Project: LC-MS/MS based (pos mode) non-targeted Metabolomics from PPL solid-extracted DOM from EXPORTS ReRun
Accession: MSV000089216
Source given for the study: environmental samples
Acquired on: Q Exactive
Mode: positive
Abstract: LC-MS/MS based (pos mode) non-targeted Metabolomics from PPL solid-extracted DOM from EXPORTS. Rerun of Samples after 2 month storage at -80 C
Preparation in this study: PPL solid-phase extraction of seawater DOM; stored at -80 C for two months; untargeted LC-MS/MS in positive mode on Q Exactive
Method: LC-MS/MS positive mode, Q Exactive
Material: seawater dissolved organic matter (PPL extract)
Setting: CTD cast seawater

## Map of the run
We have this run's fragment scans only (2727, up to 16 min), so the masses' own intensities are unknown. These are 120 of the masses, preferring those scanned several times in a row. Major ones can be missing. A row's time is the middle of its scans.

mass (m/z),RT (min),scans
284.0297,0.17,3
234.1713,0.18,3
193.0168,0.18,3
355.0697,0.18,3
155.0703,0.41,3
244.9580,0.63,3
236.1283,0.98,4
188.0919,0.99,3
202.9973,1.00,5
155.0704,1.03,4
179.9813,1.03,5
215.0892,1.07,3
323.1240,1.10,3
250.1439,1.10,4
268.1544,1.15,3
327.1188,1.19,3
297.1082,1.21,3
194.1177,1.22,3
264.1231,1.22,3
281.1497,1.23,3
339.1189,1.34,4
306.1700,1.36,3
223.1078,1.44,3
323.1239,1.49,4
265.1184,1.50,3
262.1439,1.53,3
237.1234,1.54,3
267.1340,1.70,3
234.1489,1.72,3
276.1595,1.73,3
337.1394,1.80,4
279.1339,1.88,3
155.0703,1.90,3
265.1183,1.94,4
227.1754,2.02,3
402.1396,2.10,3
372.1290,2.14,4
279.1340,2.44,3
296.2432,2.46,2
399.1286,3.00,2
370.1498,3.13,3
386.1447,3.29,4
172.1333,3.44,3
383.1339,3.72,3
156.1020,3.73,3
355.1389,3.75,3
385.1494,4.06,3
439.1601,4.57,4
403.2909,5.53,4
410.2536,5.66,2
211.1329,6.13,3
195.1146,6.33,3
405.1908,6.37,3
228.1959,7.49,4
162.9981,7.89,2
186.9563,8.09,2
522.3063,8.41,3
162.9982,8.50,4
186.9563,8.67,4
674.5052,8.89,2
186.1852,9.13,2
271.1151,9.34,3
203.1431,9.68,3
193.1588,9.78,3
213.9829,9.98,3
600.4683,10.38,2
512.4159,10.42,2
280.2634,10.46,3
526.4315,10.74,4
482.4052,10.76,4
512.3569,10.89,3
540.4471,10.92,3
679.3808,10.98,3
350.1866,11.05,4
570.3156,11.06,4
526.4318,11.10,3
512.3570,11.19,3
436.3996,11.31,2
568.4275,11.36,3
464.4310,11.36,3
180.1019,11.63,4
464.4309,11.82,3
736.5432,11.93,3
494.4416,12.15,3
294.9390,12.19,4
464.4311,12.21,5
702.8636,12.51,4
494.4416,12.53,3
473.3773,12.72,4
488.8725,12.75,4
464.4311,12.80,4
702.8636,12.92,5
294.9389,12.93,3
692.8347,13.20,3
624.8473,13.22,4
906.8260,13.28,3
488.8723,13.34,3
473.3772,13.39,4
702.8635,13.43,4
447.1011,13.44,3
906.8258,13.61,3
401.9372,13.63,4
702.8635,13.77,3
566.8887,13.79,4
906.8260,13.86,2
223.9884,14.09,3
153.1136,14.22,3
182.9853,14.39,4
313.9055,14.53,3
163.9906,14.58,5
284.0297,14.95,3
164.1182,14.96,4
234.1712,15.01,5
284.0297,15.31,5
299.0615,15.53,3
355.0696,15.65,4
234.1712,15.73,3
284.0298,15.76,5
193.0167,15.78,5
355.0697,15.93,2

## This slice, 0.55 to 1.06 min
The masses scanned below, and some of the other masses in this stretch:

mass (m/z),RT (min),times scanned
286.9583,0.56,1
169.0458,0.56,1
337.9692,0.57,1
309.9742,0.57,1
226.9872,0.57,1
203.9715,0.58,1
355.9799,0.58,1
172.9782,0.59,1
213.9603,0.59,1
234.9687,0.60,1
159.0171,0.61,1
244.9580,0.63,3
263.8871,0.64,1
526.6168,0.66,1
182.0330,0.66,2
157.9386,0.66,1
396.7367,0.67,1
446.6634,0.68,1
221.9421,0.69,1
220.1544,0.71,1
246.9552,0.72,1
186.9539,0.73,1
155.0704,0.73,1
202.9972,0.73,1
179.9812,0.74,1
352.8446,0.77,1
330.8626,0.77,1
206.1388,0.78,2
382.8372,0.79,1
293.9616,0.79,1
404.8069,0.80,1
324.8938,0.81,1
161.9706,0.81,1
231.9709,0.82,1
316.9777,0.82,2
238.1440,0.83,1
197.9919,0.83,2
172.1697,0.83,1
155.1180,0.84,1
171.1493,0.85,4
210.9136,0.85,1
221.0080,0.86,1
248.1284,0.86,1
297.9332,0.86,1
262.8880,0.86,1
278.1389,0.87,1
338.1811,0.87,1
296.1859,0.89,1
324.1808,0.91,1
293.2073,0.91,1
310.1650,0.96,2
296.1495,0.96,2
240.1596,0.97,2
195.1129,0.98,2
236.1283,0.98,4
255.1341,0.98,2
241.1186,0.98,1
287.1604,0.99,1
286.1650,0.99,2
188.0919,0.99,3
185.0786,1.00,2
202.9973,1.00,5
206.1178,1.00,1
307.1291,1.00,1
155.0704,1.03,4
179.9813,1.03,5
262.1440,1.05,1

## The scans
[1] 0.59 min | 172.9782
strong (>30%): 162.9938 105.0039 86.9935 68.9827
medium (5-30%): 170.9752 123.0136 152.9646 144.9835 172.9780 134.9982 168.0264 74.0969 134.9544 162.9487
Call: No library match. Formula: undetermined. Neutral losses: CO to 144.9835.

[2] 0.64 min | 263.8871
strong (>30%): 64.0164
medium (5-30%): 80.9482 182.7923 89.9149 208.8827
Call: Ion formula probably C3H4BrN3NaOS2+.
Peak assignments:
  64.0164 C2H3NNa+

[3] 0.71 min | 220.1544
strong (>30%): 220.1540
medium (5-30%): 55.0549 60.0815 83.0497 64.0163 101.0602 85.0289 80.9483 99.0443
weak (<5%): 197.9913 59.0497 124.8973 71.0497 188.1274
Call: The ion is C10H22NO4+.
Peak assignments:
  55.0549 C4H7+
  59.0497 C3H7O+
  60.0815 C3H10N+
  71.0497 C4H7O+
  83.0497 C5H7O+
  85.0289 C4H5O2+
  99.0443 C5H7O2+
  101.0602 C5H9O2+
  220.1540 precursor
Chance of each structure for C10H22NO4 [M]+:
  COC1OC(C)C(O)C([N+](C)(C)C)C1O (28%)
  COC1OC(C)C(O)C(O)C1[N+](C)(C)C (in silico) (4%)
  not listed (68%)

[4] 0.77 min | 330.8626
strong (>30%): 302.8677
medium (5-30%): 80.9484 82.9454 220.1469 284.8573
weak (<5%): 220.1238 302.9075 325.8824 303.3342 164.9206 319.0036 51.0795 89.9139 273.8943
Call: Likely inorganic or metal-containing ion.

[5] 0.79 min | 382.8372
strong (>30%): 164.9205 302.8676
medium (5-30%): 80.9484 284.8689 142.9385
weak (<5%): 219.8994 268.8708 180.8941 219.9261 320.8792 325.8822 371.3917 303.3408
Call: Likely inorganic or metal-containing ion.

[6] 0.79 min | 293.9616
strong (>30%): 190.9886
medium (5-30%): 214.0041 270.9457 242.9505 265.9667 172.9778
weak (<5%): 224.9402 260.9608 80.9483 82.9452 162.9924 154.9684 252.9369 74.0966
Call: Likely inorganic or metal-containing ion.

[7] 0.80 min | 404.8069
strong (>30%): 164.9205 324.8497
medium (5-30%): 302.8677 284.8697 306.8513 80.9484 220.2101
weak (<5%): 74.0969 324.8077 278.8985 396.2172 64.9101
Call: Likely inorganic or metal-containing ion.

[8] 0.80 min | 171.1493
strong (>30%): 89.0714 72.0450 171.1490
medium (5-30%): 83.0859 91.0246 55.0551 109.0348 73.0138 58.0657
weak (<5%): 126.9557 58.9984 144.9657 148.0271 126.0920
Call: Ion C9H19N2O+, likely [M+H]+ of C9H18N2O; structure open.
Peak assignments:
  55.0551 C4H7+
  58.0657 C3H8N+
  72.0450 C3H6NO+
  83.0859 C6H11+
  89.0714 C3H9N2O+
  171.1490 precursor
Chance of each structure for C9H18N2O [M+H]+:
  3-Cyclohexyl-1,1-dimethylurea, CN(C)C(=O)NC1CCCCC1 (14%)
  not listed (86%)

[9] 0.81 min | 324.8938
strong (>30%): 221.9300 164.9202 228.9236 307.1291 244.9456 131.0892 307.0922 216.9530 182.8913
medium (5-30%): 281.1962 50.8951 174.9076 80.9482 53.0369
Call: Likely inorganic or metal-containing ion.

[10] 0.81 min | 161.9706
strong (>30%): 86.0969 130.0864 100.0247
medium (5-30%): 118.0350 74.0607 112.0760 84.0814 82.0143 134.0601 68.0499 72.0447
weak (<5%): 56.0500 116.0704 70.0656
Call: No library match. Formula: undetermined.

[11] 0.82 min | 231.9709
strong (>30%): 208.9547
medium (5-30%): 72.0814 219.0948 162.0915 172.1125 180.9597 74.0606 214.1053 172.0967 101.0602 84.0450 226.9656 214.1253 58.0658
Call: Likely inorganic or metal-containing ion. This scan alone may not settle the call.

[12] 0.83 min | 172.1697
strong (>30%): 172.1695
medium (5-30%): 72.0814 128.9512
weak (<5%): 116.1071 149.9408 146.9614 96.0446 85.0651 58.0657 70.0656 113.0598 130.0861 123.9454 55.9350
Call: Ion C10H22NO+, likely [M+H]+ of C10H21NO; structure open.
Peak assignments:
  58.0657 C3H8N+
  70.0656 C4H8N+
  72.0814 C4H10N+
  85.0651 C5H9O+
  116.1071 C6H14NO+
  172.1695 precursor
Chance of each structure for C10H21NO [M+H]+:
  1,2,2,6,6-Pentamethylpiperidin-4-ol, CN1C(C)(C)CC(O)CC1(C)C (10%)
  not listed (90%)

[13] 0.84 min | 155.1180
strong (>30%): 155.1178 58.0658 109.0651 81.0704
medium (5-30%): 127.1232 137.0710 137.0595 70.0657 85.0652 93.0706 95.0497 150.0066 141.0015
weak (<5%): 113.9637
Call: Ion C8H15N2O+, likely [M+H]+ of C8H14N2O; structure open.
Peak assignments:
  58.0658 C3H8N+
  70.0657 C4H8N+
  81.0704 C6H9+
  85.0652 C5H9O+
  93.0706 C7H9+
  95.0497 C6H7O+
  109.0651 C7H9O+
  127.1232 C7H15N2+
  155.1178 precursor

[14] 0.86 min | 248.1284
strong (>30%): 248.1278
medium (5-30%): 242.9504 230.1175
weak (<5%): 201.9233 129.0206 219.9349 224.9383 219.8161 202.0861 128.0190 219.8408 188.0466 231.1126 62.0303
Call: Ion formula probably C14H18NO3+. This ion alone may not settle the call.

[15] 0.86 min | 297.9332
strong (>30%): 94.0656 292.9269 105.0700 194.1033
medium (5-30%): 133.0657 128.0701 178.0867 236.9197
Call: Likely inorganic or metal-containing ion. This scan alone may not settle the call.

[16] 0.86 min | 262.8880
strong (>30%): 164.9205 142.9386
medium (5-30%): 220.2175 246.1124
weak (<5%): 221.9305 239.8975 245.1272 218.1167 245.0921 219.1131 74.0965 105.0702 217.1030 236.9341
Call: Likely inorganic or metal-containing ion.

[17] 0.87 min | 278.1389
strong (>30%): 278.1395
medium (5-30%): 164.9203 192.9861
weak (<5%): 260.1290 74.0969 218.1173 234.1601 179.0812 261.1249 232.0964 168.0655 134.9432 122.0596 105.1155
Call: Ion formula probably C15H20NO4+.

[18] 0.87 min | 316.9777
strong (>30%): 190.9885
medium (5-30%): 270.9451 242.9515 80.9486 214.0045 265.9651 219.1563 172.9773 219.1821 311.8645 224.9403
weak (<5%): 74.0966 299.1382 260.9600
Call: Likely inorganic or metal-containing ion.

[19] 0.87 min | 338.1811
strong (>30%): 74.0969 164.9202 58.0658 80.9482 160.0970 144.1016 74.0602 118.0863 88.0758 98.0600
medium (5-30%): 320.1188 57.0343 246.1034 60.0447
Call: Ion C14H28NO8+, likely [M+H]+ of C14H27NO8; structure open.
Peak assignments:
  57.0343 C3H5O+
  58.0658 C3H8N+
  60.0447 C2H6NO+
  74.0602 C3H8NO+
  74.0969 C4H12N+
  88.0758 C4H10NO+
  98.0600 C5H8NO+
  118.0863 C5H12NO2+
  144.1016 C7H14NO2+
  160.0970 C7H14NO3+

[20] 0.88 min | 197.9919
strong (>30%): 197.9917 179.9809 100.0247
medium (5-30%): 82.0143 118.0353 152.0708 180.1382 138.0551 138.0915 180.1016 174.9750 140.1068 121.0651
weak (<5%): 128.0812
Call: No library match. Formula: undetermined. Neutral losses: H2O to 179.9809, SO3 to 118.0353.

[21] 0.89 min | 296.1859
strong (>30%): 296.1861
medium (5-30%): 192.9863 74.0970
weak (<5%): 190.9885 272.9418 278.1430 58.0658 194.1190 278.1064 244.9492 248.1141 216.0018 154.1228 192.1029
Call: Ion formula probably C16H26NO4+. This scan alone may not settle the call.

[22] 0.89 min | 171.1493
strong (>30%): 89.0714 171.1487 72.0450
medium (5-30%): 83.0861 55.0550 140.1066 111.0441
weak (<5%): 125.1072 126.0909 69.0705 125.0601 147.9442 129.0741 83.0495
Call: Ion C9H19N2O+, likely [M+H]+ of C9H18N2O; structure open.
Peak assignments:
  55.0550 C4H7+
  72.0450 C3H6NO+
  83.0861 C6H11+
  89.0714 C3H9N2O+
  125.1072 C7H13N2+
  140.1066 C8H14NO+
  171.1487 precursor
Chance of each structure for C9H18N2O [M+H]+:
  3-Cyclohexyl-1,1-dimethylurea, CN(C)C(=O)NC1CCCCC1 (14%)
  not listed (86%)

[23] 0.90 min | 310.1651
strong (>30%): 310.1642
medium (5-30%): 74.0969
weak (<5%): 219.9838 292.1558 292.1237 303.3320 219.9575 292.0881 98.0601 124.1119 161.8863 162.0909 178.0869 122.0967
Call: Ion formula probably C16H24NO5+. This scan alone may not settle the call.

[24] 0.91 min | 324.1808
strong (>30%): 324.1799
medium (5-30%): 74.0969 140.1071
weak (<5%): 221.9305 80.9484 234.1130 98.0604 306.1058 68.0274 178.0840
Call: Ion formula probably C17H26NO5+. This ion alone may not settle the call.
Peak assignments:
  74.0969 C4H12N+
  98.0604 C5H8NO+
  140.1071 C8H14NO+
  234.1130 C13H16NO3+
  324.1799 precursor

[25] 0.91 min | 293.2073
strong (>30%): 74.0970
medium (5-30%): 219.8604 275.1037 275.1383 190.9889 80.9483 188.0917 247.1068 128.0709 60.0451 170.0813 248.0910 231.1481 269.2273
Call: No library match. Formula: undetermined. Fragments with one fitting formula: 74.0970 C4H12N+.

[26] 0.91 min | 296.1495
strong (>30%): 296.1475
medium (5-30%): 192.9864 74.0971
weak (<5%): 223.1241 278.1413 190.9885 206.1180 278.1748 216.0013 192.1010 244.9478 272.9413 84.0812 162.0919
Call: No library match. Formula: undetermined. Fragments with one fitting formula: 84.0812 C5H10N+, 74.0971 C4H12N+. Commonly read as 84.0812 (lysine or pipecolate immonium), though other structures fit.

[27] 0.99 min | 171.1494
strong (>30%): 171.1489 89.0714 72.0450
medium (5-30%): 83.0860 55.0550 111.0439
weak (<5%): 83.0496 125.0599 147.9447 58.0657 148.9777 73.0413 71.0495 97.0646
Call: Ion C9H19N2O+, likely [M+H]+ of C9H18N2O; structure open.
Peak assignments:
  55.0550 C4H7+
  72.0450 C3H6NO+
  83.0496 C5H7O+
  83.0860 C6H11+
  89.0714 C3H9N2O+
  171.1489 precursor
Chance of each structure for C9H18N2O [M+H]+:
  3-Cyclohexyl-1,1-dimethylurea, CN(C)C(=O)NC1CCCCC1 (14%)
  not listed (86%)

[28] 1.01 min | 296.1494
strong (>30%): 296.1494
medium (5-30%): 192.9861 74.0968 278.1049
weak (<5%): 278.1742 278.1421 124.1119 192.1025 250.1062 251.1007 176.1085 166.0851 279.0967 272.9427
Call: Ion formula probably C15H22NO5+. This ion alone may not settle the call.

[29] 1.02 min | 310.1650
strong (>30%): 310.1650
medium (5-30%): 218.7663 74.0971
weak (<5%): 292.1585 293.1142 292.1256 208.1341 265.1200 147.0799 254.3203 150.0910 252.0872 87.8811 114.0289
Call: Ion formula probably C16H24NO5+. This scan alone may not settle the call.

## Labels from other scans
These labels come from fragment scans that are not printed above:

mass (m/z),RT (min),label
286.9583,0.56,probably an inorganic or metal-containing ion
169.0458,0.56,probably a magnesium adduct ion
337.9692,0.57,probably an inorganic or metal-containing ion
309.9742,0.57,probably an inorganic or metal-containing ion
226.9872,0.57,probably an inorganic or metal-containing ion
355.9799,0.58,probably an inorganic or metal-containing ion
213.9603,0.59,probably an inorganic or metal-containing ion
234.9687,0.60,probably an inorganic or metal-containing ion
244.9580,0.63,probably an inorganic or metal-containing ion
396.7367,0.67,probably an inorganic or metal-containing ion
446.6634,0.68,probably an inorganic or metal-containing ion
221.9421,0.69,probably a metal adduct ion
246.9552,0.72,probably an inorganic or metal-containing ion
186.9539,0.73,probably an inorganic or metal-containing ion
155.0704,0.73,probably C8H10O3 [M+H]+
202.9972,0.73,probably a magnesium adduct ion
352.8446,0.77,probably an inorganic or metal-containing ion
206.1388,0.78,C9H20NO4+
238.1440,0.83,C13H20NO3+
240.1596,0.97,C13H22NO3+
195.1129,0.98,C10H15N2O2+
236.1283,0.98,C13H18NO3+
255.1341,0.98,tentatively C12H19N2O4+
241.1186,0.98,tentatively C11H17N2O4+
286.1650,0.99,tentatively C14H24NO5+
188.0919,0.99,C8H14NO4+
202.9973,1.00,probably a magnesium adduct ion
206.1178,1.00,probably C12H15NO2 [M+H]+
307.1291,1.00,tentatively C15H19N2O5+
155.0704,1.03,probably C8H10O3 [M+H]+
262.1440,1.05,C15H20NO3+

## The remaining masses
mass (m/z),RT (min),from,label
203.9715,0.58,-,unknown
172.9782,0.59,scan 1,unknown
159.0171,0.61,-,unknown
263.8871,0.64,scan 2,tentatively C3H4BrN3NaOS2+
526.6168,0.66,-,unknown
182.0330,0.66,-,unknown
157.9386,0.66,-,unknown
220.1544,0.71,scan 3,C10H22NO4+
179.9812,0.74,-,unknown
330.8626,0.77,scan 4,probably an inorganic or metal-containing ion
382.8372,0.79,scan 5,probably an inorganic or metal-containing ion
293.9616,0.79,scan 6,probably an inorganic or metal-containing ion
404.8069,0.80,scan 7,probably an inorganic or metal-containing ion
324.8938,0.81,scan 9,probably an inorganic or metal-containing ion
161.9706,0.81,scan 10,unknown
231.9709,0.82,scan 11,probably an inorganic or metal-containing ion
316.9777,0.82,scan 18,probably an inorganic or metal-containing ion
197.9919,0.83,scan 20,unknown
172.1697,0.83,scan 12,probably C10H21NO [M+H]+
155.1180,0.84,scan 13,probably C8H14N2O [M+H]+
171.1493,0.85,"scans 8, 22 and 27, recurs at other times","probably C9H18N2O [M+H]+ (perhaps background, or a peak's tail)"
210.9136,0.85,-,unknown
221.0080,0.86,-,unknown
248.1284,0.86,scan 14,tentatively C14H18NO3+
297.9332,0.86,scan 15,probably an inorganic or metal-containing ion
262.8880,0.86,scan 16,probably an inorganic or metal-containing ion
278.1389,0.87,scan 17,tentatively C15H20NO4+
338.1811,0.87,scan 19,probably C14H27NO8 [M+H]+
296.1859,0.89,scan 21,tentatively C16H26NO4+
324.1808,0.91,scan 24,tentatively C17H26NO5+
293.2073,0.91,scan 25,unknown
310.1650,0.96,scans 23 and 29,tentatively C16H24NO5+
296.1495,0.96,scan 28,tentatively C15H22NO5+
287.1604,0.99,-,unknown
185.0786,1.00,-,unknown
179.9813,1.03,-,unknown